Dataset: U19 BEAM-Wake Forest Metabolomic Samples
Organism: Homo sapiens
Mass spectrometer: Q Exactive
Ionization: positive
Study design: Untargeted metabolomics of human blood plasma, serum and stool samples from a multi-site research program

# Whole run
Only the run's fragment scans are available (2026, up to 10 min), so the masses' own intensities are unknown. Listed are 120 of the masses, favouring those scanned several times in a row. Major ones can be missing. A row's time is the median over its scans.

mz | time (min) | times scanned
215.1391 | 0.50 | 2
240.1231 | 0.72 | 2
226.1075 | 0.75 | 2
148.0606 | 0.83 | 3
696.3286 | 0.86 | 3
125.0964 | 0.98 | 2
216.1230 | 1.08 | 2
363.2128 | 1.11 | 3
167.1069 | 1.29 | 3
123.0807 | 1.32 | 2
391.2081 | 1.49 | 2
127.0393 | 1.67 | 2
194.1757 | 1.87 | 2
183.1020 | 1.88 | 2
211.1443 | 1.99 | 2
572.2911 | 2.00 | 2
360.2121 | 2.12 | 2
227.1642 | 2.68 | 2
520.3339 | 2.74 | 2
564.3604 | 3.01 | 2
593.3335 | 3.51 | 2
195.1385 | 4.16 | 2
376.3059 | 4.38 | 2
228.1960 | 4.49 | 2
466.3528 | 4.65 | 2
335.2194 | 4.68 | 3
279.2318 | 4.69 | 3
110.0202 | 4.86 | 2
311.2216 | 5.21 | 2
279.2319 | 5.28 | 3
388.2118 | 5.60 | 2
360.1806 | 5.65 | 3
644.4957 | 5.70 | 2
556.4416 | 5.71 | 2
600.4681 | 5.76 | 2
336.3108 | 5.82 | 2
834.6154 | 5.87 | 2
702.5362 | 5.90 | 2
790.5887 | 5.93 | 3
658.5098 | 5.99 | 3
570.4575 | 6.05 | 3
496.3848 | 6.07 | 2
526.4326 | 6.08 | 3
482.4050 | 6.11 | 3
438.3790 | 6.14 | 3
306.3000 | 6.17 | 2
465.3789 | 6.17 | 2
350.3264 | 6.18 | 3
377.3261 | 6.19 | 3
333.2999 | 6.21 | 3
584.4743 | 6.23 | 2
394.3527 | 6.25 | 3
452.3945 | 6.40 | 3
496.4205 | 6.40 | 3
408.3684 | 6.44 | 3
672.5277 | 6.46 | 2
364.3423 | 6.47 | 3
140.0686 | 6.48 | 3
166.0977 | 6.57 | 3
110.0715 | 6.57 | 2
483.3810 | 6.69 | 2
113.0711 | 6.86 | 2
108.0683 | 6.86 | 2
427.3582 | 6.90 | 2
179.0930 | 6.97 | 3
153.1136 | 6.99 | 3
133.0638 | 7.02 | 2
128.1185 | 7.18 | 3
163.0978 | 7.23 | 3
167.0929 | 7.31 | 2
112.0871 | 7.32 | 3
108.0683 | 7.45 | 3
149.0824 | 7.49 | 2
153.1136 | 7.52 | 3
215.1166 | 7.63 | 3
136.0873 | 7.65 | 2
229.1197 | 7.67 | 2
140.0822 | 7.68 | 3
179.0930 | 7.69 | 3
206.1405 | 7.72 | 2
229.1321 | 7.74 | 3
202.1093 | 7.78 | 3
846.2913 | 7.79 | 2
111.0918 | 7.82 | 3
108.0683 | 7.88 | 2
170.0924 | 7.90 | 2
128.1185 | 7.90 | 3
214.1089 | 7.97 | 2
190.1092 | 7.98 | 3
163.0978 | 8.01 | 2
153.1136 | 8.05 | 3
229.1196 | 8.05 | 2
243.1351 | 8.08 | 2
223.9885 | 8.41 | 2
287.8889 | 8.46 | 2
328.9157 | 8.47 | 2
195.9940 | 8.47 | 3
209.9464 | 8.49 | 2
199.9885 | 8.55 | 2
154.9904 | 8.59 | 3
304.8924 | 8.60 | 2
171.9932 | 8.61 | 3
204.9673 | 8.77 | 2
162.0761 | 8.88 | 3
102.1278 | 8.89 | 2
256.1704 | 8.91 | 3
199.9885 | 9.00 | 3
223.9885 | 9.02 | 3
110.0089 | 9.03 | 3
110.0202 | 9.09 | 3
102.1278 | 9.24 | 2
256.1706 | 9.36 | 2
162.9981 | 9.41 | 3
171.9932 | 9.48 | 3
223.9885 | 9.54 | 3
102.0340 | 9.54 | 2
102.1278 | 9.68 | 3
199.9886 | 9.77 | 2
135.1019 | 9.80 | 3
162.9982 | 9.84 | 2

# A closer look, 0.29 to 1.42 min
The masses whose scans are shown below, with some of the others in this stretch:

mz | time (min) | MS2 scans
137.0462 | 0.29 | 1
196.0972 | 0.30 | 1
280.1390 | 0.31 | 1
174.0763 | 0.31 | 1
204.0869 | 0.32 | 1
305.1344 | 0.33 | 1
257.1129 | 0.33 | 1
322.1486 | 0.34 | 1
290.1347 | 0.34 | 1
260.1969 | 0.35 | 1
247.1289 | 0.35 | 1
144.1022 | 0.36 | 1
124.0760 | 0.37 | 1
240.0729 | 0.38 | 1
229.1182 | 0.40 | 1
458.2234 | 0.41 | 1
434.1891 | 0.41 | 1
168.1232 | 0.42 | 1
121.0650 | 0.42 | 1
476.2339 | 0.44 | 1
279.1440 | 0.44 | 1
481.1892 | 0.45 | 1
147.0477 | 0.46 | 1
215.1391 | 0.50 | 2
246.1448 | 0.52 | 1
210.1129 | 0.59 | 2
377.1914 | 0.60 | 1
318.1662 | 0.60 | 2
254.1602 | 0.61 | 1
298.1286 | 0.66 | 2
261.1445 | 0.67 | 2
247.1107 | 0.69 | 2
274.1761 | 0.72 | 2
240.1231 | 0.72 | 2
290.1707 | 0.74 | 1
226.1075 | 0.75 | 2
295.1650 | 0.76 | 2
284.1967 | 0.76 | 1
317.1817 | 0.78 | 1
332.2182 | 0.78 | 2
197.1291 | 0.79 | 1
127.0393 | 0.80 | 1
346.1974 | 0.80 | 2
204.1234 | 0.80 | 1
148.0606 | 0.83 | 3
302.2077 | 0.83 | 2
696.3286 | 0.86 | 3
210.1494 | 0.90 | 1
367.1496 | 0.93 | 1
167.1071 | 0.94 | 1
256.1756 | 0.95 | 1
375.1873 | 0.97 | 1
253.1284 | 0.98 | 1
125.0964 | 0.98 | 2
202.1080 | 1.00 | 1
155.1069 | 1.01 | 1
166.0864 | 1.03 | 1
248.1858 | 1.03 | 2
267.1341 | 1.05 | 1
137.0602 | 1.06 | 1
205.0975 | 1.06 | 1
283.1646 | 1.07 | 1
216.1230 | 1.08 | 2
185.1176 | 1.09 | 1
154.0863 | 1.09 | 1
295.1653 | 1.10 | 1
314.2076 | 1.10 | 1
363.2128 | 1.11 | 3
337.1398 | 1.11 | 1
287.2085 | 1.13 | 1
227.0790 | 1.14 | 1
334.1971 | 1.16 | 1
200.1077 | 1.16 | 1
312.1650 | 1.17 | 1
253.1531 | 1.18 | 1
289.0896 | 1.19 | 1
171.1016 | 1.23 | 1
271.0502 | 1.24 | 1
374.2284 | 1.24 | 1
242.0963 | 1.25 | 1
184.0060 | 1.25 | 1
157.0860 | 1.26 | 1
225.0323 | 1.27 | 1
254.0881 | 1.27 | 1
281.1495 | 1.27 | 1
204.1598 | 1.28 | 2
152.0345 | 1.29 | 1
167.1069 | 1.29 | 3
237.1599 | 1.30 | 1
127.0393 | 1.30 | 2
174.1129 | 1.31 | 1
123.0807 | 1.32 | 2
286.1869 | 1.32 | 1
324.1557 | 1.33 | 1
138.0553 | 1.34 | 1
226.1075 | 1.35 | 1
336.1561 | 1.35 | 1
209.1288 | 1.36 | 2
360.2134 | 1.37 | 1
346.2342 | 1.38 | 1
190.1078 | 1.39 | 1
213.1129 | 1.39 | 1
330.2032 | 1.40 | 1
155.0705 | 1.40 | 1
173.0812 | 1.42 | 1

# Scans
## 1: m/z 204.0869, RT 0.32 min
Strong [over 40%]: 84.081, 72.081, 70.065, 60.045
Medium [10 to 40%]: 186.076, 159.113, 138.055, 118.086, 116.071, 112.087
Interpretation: The ion is C8H14NO5+. Confidence 1.00.
Fragment ions: 186.076 C8H12NO4+ loss of H2O; 138.055 C7H8NO2+; 118.086 C5H12NO2+ loss of C3H2O3; 116.071 C5H10NO2+ loss of C3H4O3; 84.081 C5H10N+; 72.081 C4H10N+; 70.065 C4H8N+; 60.045 C2H6NO+

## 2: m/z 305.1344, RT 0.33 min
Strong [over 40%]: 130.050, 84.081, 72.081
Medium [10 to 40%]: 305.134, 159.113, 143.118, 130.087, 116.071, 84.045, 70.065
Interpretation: C12H21N2O7+; most likely C12H20N2O7 as [M+H]+. No structure assigned. Confidence 0.93.
Fragment ions: 305.134 C12H21N2O7+ precursor; 159.113 C7H15N2O2+; 143.118 C7H15N2O+; 130.087 C6H12NO2+; 130.050 C5H8NO3+; 116.071 C5H10NO2+; 84.081 C5H10N+; 84.045 C4H6NO+; 72.081 C4H10N+; 70.065 C4H8N+

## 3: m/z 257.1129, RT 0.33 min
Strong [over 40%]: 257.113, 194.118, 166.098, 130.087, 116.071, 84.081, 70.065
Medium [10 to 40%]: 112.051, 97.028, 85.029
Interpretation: Ion formula probably C11H17N2O5+. Confidence 0.59.
Fragment ions: 257.113 C11H17N2O5+ precursor; 130.087 C6H12NO2+; 116.071 C5H10NO2+; 97.028 C5H5O2+; 85.029 C4H5O2+; 84.081 C5H10N+; 70.065 C4H8N+

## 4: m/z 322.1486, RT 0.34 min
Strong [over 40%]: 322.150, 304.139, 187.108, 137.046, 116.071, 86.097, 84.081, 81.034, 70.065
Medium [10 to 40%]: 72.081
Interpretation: The ion is C12H21N5NaO4+. Another ion of the same compound would help confirm this. Confidence 0.91.
Fragment ions: 322.150 C12H21N5NaO4+ precursor; 304.139 C12H19N5NaO3+ loss of H2O; 187.108 C8H15N2O3+; 137.046 C5H5N4O+; 116.071 C5H10NO2+; 86.097 C5H12N+; 84.081 C5H10N+; 81.034 C5H5O+; 72.081 C4H10N+; 70.065 C4H8N+

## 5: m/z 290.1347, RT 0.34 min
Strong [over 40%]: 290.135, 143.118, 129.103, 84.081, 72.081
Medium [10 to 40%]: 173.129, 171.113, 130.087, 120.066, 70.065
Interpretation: C11H20N3O6+; most likely C11H19N3O6 as [M+H]+. No structure assigned. Confidence 0.98.
Fragment ions: 290.135 C11H20N3O6+ precursor; 173.129 C8H17N2O2+; 171.113 C8H15N2O2+; 143.118 C7H15N2O+; 130.087 C6H12NO2+; 129.103 C6H13N2O+; 120.066 C4H10NO3+; 84.081 C5H10N+; 72.081 C4H10N+; 70.065 C4H8N+

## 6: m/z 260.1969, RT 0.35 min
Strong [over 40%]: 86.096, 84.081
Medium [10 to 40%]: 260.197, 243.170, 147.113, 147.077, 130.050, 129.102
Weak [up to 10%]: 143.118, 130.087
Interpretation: C12H26N3O3+; most likely C12H25N3O3 as [M+H]+. No structure assigned. Confidence 0.98. Class: Carboxylic acids and derivatives.
Chance of each structure for C12H25N3O3 [M+H]+: Lysyl-Isoleucine, CCC(C)C(NC(=O)C(N)CCCCN)C(=O)O: 9%; isoleucyl-lysine, CCC(C)C(N)C(=O)NC(CCCCN)C(=O)O: 5%; H-Lys-Leu-OH, CC(C)CC(NC(=O)C(N)CCCCN)C(=O)O: 5%; 6-amino-2-(2-aminohexanoylamino)hexanoic acid, CCCCC(N)C(=O)NC(CCCCN)C(=O)O: 3%; something else: 78%
Fragment ions: 260.197 C12H26N3O3+ precursor; 243.170 C12H23N2O3+ loss of NH3; 147.113 C6H15N2O2+; 147.077 C5H11N2O3+; 143.118 C7H15N2O+; 130.087 C6H12NO2+; 130.050 C5H8NO3+; 129.102 C6H13N2O+; 86.096 C5H12N+; 84.081 C5H10N+

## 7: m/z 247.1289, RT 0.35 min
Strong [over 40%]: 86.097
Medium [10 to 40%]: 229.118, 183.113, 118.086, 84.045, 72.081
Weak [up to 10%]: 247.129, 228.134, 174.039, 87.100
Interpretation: C10H19N2O5+; most likely C10H18N2O5 as [M+H]+. No structure assigned. Confidence 0.98. Class: Carboxylic acids and derivatives.
Chance of each structure for C10H18N2O5 [M+H]+: Ile-Asp, CCC(C)C(N)C(=O)NC(CC(=O)O)C(=O)O: 14%; Leu-Asp, CC(C)CC(N)C(=O)NC(CC(=O)O)C(=O)O: 12%; Asp-Ile, CCC(C)C(NC(=O)C(N)CC(=O)O)C(=O)O: 3%; something else: 71%
Fragment ions: 247.129 C10H19N2O5+ precursor; 229.118 C10H17N2O4+ loss of H2O; 183.113 C9H15N2O2+ loss of CH2O2 + H2O; 118.086 C5H12NO2+; 86.097 C5H12N+; 84.045 C4H6NO+; 72.081 C4H10N+

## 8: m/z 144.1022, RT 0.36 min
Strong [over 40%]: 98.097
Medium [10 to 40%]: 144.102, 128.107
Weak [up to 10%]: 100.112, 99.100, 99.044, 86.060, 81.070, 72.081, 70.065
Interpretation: The ion is C7H14NO2+. Confidence 1.00.
Fragment ions: 144.102 C7H14NO2+ precursor; 100.112 C6H14N+ loss of CO2; 99.044 C5H7O2+ loss of C2H7N; 98.097 C6H12N+ loss of CH2O2; 81.070 C6H9+ loss of CH5NO2; 72.081 C4H10N+ loss of C3H4O2

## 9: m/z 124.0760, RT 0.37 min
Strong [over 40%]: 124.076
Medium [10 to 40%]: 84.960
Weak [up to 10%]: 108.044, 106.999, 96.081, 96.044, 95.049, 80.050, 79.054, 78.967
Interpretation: The ion is C7H10NO+. A better scan would help confirm this.

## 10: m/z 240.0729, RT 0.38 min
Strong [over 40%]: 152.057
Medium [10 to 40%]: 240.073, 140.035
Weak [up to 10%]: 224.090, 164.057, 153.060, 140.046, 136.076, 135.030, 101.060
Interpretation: [M+H]+ of C8H9N5O4; best candidate, uncertain: 9-Carboxymethoxymethylguanine, Nc1nc2c(ncn2COCC(=O)O)c(=O)[nH]1. Confidence 0.67.
Chance of each structure for C8H9N5O4 [M+H]+: 9-Carboxymethoxymethylguanine, Nc1nc2c(ncn2COCC(=O)O)c(=O)[nH]1: 67%; something else: 33%
Fragment ions: 240.073 C8H10N5O4+ precursor; 164.057 C6H6N5O+ loss of C2H4O3; 152.057 C5H6N5O+ loss of C3H4O3; 140.035 C6H6NO3+

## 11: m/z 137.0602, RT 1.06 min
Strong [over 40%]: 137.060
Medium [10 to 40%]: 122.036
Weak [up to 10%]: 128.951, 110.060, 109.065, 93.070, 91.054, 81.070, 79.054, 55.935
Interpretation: Losses from the precursor: CO to 109.065, CO2 to 93.070, CH2O2 to 91.054. Low-mass fragments fit 109.065 C7H9O+, 93.070 C7H9+, 91.054 C7H7+, 81.070 C6H9+, 79.054 C6H7+. Possible markers: 91.054 (benzyl or tropylium).

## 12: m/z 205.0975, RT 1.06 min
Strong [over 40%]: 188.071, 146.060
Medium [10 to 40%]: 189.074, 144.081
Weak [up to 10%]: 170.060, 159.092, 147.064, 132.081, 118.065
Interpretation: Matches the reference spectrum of Tryptophan. Formula C11H12N2O2, ion [M+H]+, structure NC(Cc1c[nH]c2ccccc12)C(=O)O. The isomer O=C(O)CNCc1c[nH]c2ccccc12 fits about as well. Belongs to Organoheterocyclic compounds / Indoles and derivatives.
Fragment ions: 188.071 C11H10NO2+ loss of NH3; 170.060 C11H8NO+ loss of H2O + NH3; 159.092 C10H11N2+ loss of CH2O2; 146.060 C9H8NO+ loss of C2H5NO; 144.081 C10H10N+ loss of CH3NO2; 132.081 C9H10N+ loss of C2H3NO2; 118.065 C8H8N+ loss of C3H5NO2

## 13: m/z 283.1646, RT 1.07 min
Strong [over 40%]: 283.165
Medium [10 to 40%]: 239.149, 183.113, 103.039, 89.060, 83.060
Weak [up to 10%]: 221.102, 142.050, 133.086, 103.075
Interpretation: Low-mass fragments fit 142.050 C6H8NO3+, 133.086 C6H13O3+, 103.075 C5H11O2+, 103.039 C4H7O3+, 89.060 C4H9O2+, 83.060 C4H7N2+. Possible markers: 133.086 (polyethylene glycol unit), 89.060 (polyethylene glycol unit).

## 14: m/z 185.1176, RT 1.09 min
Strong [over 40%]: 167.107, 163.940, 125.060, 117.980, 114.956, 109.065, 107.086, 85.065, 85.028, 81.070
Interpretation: C10H17O3+; most likely C10H16O3 as [M+H]+. No structure assigned. Confidence 0.86.
Fragment ions: 167.107 C10H15O2+ loss of H2O; 125.060 C7H9O2+ loss of C3H8O; 109.065 C7H9O+ loss of C3H8O2; 107.086 C8H11+ loss of C2H6O3; 85.065 C5H9O+; 85.028 C4H5O2+; 81.070 C6H9+

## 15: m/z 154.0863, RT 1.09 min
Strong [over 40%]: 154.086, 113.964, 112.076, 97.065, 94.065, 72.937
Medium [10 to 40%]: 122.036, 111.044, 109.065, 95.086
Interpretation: Ion formula probably C8H12NO2+. Confidence 0.85.
Fragment ions: 154.086 C8H12NO2+ precursor; 122.036 C7H6O2+•; 112.076 C6H10NO+ loss of C2H2O; 111.044 C6H7O2+ loss of C2H5N; 109.065 C7H9O+ loss of CH3NO; 97.065 C6H9O+ loss of C2H3NO; 95.086 C7H11+ loss of CHNO2; 94.065 C6H8N+ loss of C2H4O2

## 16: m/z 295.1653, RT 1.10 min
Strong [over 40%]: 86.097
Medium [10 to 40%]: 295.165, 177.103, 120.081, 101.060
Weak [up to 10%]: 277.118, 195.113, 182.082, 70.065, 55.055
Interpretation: C15H23N2O4+; most likely C15H22N2O4 as [M+H]+. No structure assigned. Confidence 0.94. Class: Carboxylic acids and derivatives.
Chance of each structure for C15H22N2O4 [M+H]+: Ile-Tyr, CCC(C)C(N)C(=O)NC(Cc1ccc(O)cc1)C(=O)O: 27%; H-Leu-Tyr-OH, CC(C)CC(N)C(=O)NC(Cc1ccc(O)cc1)C(=O)O: 11%; something else: 62%
Fragment ions: 295.165 C15H23N2O4+ precursor; 195.113 C10H15N2O2+; 182.082 C9H12NO3+; 177.103 C10H13N2O+; 120.081 C8H10N+; 101.060 C5H9O2+; 86.097 C5H12N+; 70.065 C4H8N+; 55.055 C4H7+

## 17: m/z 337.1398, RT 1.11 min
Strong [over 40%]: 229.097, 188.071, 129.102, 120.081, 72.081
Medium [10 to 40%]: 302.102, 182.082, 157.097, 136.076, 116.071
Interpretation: C16H21N2O6+; most likely C16H20N2O6 as [M+H]+. No structure assigned. A better scan would help confirm this. Confidence 0.87.
Fragment ions: 302.102 C16H16NO5+ loss of H2O + NH3; 229.097 C13H13N2O2+; 188.071 C11H10NO2+; 182.082 C9H12NO3+; 157.097 C7H13N2O2+; 136.076 C8H10NO+; 129.102 C6H13N2O+; 120.081 C8H10N+; 116.071 C5H10NO2+; 72.081 C4H10N+

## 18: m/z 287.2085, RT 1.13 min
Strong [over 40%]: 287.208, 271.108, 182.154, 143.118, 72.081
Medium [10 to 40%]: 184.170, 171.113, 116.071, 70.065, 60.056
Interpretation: Ion formula probably C13H27N4O3+. Confidence 0.65.
Fragment ions: 287.208 C13H27N4O3+ precursor; 184.170 C11H22NO+; 182.154 C11H20NO+; 171.113 C8H15N2O2+; 143.118 C7H15N2O+; 116.071 C5H10NO2+; 72.081 C4H10N+; 70.065 C4H8N+

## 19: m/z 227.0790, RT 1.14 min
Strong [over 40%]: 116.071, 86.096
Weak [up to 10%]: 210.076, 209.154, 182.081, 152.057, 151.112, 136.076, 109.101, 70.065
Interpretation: Elutes with scan 12, and together they fit one molecule, C11H12N2O2, as [M+H]+ there and [M+Na]+ here. [M+Na]+ of C11H12N2O2; best candidate, uncertain: Tryptophan, NC(Cc1c[nH]c2ccccc12)C(=O)O. Confidence 0.56.
Chance of each structure for C11H12N2O2 [M+Na]+: Tryptophan, NC(Cc1c[nH]c2ccccc12)C(=O)O: 56%; something else: 44%
Fragment ions: 116.071 C5H10NO2+; 70.065 C4H8N+

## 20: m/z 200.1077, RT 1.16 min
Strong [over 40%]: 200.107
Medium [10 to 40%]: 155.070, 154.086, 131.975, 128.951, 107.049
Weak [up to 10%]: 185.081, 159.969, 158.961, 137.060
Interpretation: C13H14NO+; most likely C13H13NO as [M+H]+. No structure assigned.

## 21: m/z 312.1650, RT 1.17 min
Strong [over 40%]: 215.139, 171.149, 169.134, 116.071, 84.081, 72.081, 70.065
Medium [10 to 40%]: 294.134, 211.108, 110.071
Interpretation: Ion formula probably C12H26NO8+. The call may need more than this one scan. Confidence 0.73.

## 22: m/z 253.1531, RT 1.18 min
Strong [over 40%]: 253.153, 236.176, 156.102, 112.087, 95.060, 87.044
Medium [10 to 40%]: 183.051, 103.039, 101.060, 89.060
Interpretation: Low-mass fragments fit 156.102 C8H14NO2+, 103.039 C4H7O3+, 101.060 C5H9O2+, 95.060 C5H7N2+, 89.060 C4H9O2+, 87.044 C4H7O2+. Possible markers: 89.060 (polyethylene glycol unit).

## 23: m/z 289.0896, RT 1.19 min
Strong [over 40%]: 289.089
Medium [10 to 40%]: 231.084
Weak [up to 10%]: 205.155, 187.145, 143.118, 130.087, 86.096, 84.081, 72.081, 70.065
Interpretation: Low-mass fragments fit 130.087 C6H12NO2+, 86.096 C5H12N+, 84.081 C5H10N+, 72.081 C4H10N+, 70.065 C4H8N+. Possible markers: 86.096 (leucine or isoleucine immonium), 84.081 (lysine or pipecolate immonium), 70.065 (proline immonium).

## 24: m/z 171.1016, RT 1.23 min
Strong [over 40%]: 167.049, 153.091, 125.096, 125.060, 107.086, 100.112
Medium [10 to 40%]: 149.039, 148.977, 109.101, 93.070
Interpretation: Losses from the precursor: H2O to 153.091, CH2O2 to 125.096, C2H6O to 125.060, CH2O2 + H2O to 107.086. Low-mass fragments fit 125.096 C8H13O+, 125.060 C7H9O2+, 109.101 C8H13+, 107.086 C8H11+, 93.070 C7H9+.

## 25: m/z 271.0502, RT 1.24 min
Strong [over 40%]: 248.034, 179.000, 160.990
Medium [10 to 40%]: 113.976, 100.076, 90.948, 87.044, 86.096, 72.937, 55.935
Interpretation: Likely iron adduct ion: FeC10H17NO4+. Confidence 0.81.

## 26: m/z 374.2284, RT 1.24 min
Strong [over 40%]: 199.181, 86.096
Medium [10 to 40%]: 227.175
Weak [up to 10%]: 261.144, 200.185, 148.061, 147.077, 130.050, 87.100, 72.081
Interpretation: [M+H]+ of C17H31N3O6; a weak lead is Ile-Ile-Glu, CCC(C)C(N)C(=O)NC(C(=O)NC(CCC(=O)O)C(=O)O)C(C)CC or something close to it. Confidence 0.51.
Chance of each structure for C17H31N3O6 [M+H]+: Ile-Ile-Glu, CCC(C)C(N)C(=O)NC(C(=O)NC(CCC(=O)O)C(=O)O)C(C)CC: 16%; Leu-Leu-Glu, CC(C)CC(N)C(=O)NC(CC(C)C)C(=O)NC(CCC(=O)O)C(=O)O: 10%; Ile-Leu-Glu, CCC(C)C(N)C(=O)NC(CC(C)C)C(=O)NC(CCC(=O)O)C(=O)O: 7%; Leu-Ile-Glu, CCC(C)C(NC(=O)C(N)CC(C)C)C(=O)NC(CCC(=O)O)C(=O)O: 5%; something else: 62%
Fragment ions: 261.144 C11H21N2O5+; 227.175 C12H23N2O2+; 199.181 C11H23N2O+; 148.061 C5H10NO4+; 86.096 C5H12N+

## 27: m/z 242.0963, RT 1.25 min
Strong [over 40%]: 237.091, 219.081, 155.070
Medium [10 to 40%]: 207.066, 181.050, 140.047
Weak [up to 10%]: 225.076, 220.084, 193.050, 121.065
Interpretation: Low-mass fragments fit 121.065 C8H9O+.

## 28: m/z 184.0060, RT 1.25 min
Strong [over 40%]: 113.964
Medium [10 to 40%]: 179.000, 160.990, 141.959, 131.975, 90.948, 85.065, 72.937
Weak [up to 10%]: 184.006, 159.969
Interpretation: Likely inorganic or metal-containing ion. Confidence 0.80.

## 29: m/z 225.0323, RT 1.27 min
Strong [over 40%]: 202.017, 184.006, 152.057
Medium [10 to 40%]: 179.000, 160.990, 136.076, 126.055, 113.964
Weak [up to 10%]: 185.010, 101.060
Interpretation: Likely iron adduct ion: FeC8H13N2O2+. Confidence 0.86.

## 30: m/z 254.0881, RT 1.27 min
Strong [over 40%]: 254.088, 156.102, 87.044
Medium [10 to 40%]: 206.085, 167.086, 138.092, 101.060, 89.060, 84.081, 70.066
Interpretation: Losses from the precursor: CH4S to 206.085. Low-mass fragments fit 89.060 C4H9O2+, 87.044 C4H7O2+. Possible markers: 89.060 (polyethylene glycol unit). Ranked ion formulas (unconfirmed): C9H20NO3S2+ 0.11.

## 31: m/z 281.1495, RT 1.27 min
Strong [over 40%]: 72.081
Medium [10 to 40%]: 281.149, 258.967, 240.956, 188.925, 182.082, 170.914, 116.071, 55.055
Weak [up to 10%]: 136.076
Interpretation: [M+H]+ of C14H20N2O4; a weak lead is Val-Tyr, CC(C)C(N)C(=O)NC(Cc1ccc(O)cc1)C(=O)O or something close to it. Confidence 0.70. Class: Carboxylic acids and derivatives.
Fragment ions: 281.149 C14H21N2O4+ precursor; 182.082 C9H12NO3+ loss of C5H9NO; 136.076 C8H10NO+; 116.071 C5H10NO2+; 72.081 C4H10N+; 55.055 C4H7+

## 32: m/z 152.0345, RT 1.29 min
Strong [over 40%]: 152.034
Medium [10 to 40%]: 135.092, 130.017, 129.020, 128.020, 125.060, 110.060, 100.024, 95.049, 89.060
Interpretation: Low-mass fragments fit 89.060 C4H9O2+. Possible markers: 89.060 (polyethylene glycol unit).

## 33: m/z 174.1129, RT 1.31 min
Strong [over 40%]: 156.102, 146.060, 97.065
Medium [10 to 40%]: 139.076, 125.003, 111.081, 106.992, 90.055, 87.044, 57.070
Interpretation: The ion is C8H16NO3+. Confidence 1.00.
Fragment ions: 156.102 C8H14NO2+ loss of H2O; 139.076 C8H11O2+ loss of H2O + NH3; 111.081 C7H11O+ loss of CH5NO2; 97.065 C6H9O+ loss of C2H7NO2; 90.055 C3H8NO2+ loss of C5H8O; 87.044 C4H7O2+ loss of C4H9NO; 57.070 C4H9+

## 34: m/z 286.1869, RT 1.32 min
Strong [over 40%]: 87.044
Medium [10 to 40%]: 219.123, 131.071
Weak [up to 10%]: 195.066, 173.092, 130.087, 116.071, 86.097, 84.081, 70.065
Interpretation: Ion formula probably C11H28NO7+. Confidence 0.71.
Chance of each structure for C11H24O7 [M+NH4]+: COC(O)COCCOCCOCCOCCO: 14%; something else: 86%
Fragment ions: 219.123 C10H19O5+; 131.071 C6H11O3+; 87.044 C4H7O2+

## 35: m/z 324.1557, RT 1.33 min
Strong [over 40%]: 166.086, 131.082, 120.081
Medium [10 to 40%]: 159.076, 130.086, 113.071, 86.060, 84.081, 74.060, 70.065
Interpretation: [M+H]+ of C15H21N3O5; a weak lead is Gly-Thr-Phe, CC(O)C(NC(=O)CN)C(=O)NC(Cc1ccccc1)C(=O)O or something close to it. Confidence 0.61. Class: Carboxylic acids and derivatives.
Fragment ions: 166.086 C9H12NO2+; 159.076 C6H11N2O3+; 131.082 C5H11N2O2+; 130.086 C6H12NO2+; 120.081 C8H10N+; 113.071 C5H9N2O+; 86.060 C4H8NO+; 84.081 C5H10N+; 74.060 C3H8NO+; 70.065 C4H8N+

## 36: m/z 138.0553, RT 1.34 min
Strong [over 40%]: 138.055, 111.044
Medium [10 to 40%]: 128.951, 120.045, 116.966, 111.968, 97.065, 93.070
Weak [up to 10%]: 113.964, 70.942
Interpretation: Ion formula probably C7H8NO2+.

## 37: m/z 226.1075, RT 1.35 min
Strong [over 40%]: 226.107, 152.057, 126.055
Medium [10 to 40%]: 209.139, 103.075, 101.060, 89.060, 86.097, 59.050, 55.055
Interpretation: Ion formula probably C11H16NO4+. Confidence 0.87.
Fragment ions: 226.107 C11H16NO4+ precursor; 126.055 C6H8NO2+; 103.075 C5H11O2+; 101.060 C5H9O2+; 89.060 C4H9O2+; 86.097 C5H12N+; 59.050 C3H7O+; 55.055 C4H7+

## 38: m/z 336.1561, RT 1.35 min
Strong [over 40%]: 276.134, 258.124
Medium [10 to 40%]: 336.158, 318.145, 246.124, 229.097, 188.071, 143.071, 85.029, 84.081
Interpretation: C16H22N3O5+; most likely C16H21N3O5 as [M+H]+. No structure assigned. A better scan would help confirm this. Confidence 0.80.
Fragment ions: 336.158 C16H22N3O5+ precursor; 318.145 C16H20N3O4+ loss of H2O; 276.134 C14H18N3O3+ loss of C2H4O2; 258.124 C14H16N3O2+ loss of C2H6O3; 246.124 C13H16N3O2+ loss of C3H6O3; 229.097 C13H13N2O2+; 188.071 C11H10NO2+; 143.071 C7H11O3+; 85.029 C4H5O2+; 84.081 C5H10N+

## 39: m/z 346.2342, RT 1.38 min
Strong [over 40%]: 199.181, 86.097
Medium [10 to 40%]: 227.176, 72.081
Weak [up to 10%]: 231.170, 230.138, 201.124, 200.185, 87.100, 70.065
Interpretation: [M+H]+ of C16H31N3O5; a weak lead is Leu-Leu-Thr, CC(C)CC(N)C(=O)NC(CC(C)C)C(=O)NC(C(=O)O)C(C)O or something close to it. Confidence 0.50. Class: Polypeptides.
Fragment ions: 231.170 C11H23N2O3+; 230.138 C11H20NO4+; 227.176 C12H23N2O2+; 199.181 C11H23N2O+; 86.097 C5H12N+; 72.081 C4H10N+; 70.065 C4H8N+

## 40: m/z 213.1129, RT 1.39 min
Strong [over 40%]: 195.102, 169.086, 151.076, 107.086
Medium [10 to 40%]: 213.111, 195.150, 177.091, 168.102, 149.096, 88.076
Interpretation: Losses from the precursor: H2O to 195.102, 2 H2O to 177.091, CH2O2 + H2O to 149.096. Low-mass fragments fit 151.076 C9H11O2+, 149.096 C10H13O+, 107.086 C8H11+, 88.076 C4H10NO+.

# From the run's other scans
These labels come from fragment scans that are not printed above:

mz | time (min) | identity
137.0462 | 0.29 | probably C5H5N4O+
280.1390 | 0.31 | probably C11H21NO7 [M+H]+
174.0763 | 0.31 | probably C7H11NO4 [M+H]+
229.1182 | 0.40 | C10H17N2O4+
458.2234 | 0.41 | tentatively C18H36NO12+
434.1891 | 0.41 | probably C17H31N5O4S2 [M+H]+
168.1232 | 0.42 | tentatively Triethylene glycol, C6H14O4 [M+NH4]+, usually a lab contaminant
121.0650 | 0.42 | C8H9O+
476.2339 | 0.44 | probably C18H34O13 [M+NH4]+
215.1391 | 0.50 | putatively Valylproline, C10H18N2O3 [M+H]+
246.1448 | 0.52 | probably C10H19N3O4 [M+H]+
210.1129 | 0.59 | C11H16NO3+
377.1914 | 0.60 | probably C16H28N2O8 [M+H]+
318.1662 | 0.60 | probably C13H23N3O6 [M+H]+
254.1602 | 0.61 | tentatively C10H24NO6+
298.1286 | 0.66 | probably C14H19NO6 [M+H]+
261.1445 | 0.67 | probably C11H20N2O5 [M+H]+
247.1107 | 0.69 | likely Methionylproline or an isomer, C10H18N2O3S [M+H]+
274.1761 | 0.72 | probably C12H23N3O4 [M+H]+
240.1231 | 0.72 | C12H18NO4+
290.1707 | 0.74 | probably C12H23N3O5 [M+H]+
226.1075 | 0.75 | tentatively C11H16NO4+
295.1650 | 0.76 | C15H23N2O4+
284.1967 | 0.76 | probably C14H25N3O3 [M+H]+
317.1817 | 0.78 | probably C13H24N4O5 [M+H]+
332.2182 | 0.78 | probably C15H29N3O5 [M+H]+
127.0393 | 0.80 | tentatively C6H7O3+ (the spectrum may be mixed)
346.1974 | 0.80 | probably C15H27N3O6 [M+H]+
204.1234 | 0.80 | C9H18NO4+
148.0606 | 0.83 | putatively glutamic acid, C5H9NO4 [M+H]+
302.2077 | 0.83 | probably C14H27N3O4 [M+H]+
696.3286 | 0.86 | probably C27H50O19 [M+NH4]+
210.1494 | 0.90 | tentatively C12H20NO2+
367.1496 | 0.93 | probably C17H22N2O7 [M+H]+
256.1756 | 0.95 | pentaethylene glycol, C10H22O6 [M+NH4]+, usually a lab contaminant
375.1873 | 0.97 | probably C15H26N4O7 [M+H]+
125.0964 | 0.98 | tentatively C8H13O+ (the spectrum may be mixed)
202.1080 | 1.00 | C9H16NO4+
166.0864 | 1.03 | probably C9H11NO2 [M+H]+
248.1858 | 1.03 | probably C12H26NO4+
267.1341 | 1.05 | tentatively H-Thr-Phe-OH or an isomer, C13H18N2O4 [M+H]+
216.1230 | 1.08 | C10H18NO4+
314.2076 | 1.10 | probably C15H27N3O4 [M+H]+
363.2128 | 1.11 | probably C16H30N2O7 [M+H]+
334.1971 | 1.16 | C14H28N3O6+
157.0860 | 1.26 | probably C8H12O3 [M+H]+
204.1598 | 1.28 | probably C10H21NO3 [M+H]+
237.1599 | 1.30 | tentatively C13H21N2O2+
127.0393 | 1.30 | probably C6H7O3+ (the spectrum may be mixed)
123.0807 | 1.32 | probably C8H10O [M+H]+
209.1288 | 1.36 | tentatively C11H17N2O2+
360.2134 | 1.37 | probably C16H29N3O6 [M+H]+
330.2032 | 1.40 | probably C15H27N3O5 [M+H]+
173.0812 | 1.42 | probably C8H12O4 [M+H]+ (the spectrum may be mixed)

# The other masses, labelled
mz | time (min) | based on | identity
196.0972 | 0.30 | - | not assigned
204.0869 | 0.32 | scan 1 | C8H14NO5+
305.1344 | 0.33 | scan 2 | probably C12H20N2O7 [M+H]+
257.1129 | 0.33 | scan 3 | tentatively C11H17N2O5+
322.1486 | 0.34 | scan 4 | probably C12H21N5NaO4+
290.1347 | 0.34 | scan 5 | probably C11H19N3O6 [M+H]+
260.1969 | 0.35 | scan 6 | probably C12H25N3O3 [M+H]+
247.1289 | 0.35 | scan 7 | probably C10H18N2O5 [M+H]+
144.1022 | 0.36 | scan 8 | C7H14NO2+
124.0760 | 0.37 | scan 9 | probably C7H10NO+
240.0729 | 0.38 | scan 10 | tentatively 9-Carboxymethoxymethylguanine, C8H9N5O4 [M+H]+
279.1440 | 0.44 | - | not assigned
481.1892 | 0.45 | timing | probably [M+Na]+ of the molecule that gives 476.2339 (C18H34O13)
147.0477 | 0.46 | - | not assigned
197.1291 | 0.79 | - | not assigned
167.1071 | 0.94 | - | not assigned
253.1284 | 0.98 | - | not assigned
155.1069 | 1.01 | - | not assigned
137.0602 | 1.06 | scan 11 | not assigned
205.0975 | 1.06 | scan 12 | putatively Tryptophan or an isomer, C11H12N2O2 [M+H]+
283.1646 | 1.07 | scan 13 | not assigned
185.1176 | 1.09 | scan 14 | probably C10H16O3 [M+H]+
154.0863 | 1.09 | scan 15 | tentatively C8H12NO2+
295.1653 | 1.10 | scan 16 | probably C15H22N2O4 [M+H]+
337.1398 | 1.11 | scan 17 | probably C16H20N2O6 [M+H]+
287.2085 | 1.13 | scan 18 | tentatively C13H27N4O3+
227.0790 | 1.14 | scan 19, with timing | probably [M+Na]+ of the molecule that gives 205.0975 (putatively Tryptophan or an isomer)
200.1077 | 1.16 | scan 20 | probably C13H13NO [M+H]+
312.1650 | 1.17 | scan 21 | tentatively C12H26NO8+
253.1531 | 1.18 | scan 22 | not assigned
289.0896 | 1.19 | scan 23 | not assigned
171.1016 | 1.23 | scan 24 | not assigned
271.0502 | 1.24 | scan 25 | probably an iron adduct ion
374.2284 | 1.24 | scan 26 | tentatively Ile-Ile-Glu or an isomer, C17H31N3O6 [M+H]+
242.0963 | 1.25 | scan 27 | not assigned
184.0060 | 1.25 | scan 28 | probably an inorganic or metal-containing ion
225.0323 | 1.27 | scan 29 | probably an iron adduct ion
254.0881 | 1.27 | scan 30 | not assigned
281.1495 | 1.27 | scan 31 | tentatively Val-Tyr or an isomer, C14H20N2O4 [M+H]+
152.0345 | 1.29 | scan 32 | not assigned
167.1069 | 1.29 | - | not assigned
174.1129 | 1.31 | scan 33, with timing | probably [M+NH4]+ of the molecule that gives 157.0860 (C8H12O3)
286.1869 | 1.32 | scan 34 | tentatively C11H28NO7+
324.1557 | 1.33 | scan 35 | tentatively Gly-Thr-Phe or an isomer, C15H21N3O5 [M+H]+
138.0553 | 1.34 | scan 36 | tentatively C7H8NO2+
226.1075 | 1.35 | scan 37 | tentatively C11H16NO4+
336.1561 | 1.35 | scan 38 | probably C16H21N3O5 [M+H]+
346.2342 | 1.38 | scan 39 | tentatively Leu-Leu-Thr or an isomer, C16H31N3O5 [M+H]+
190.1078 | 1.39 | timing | probably [M+NH4]+ of the molecule that gives 173.0812 (C8H12O4)
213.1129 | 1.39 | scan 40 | not assigned
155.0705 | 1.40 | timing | probably [M+H-H2O]+ of the molecule that gives 173.0812 (C8H12O4)

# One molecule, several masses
- At 0.44 min, 2 masses probably come from one molecule, C18H34O13: 476.2339 [M+NH4]+ and 481.1892 [M+Na]+.
- At 1.06 min, 2 masses probably come from one molecule, putatively Tryptophan or an isomer (C11H12N2O2): 205.0975 [M+H]+ and 227.0790 [M+Na]+.
- At 1.26 min, 2 masses probably come from one molecule, C8H12O3: 157.0860 [M+H]+ and 174.1129 [M+NH4]+.
- At 1.42 min, 3 masses probably come from one molecule, C8H12O4: 173.0812 [M+H]+, 190.1078 [M+NH4]+ and 155.0705 [M+H-H2O]+.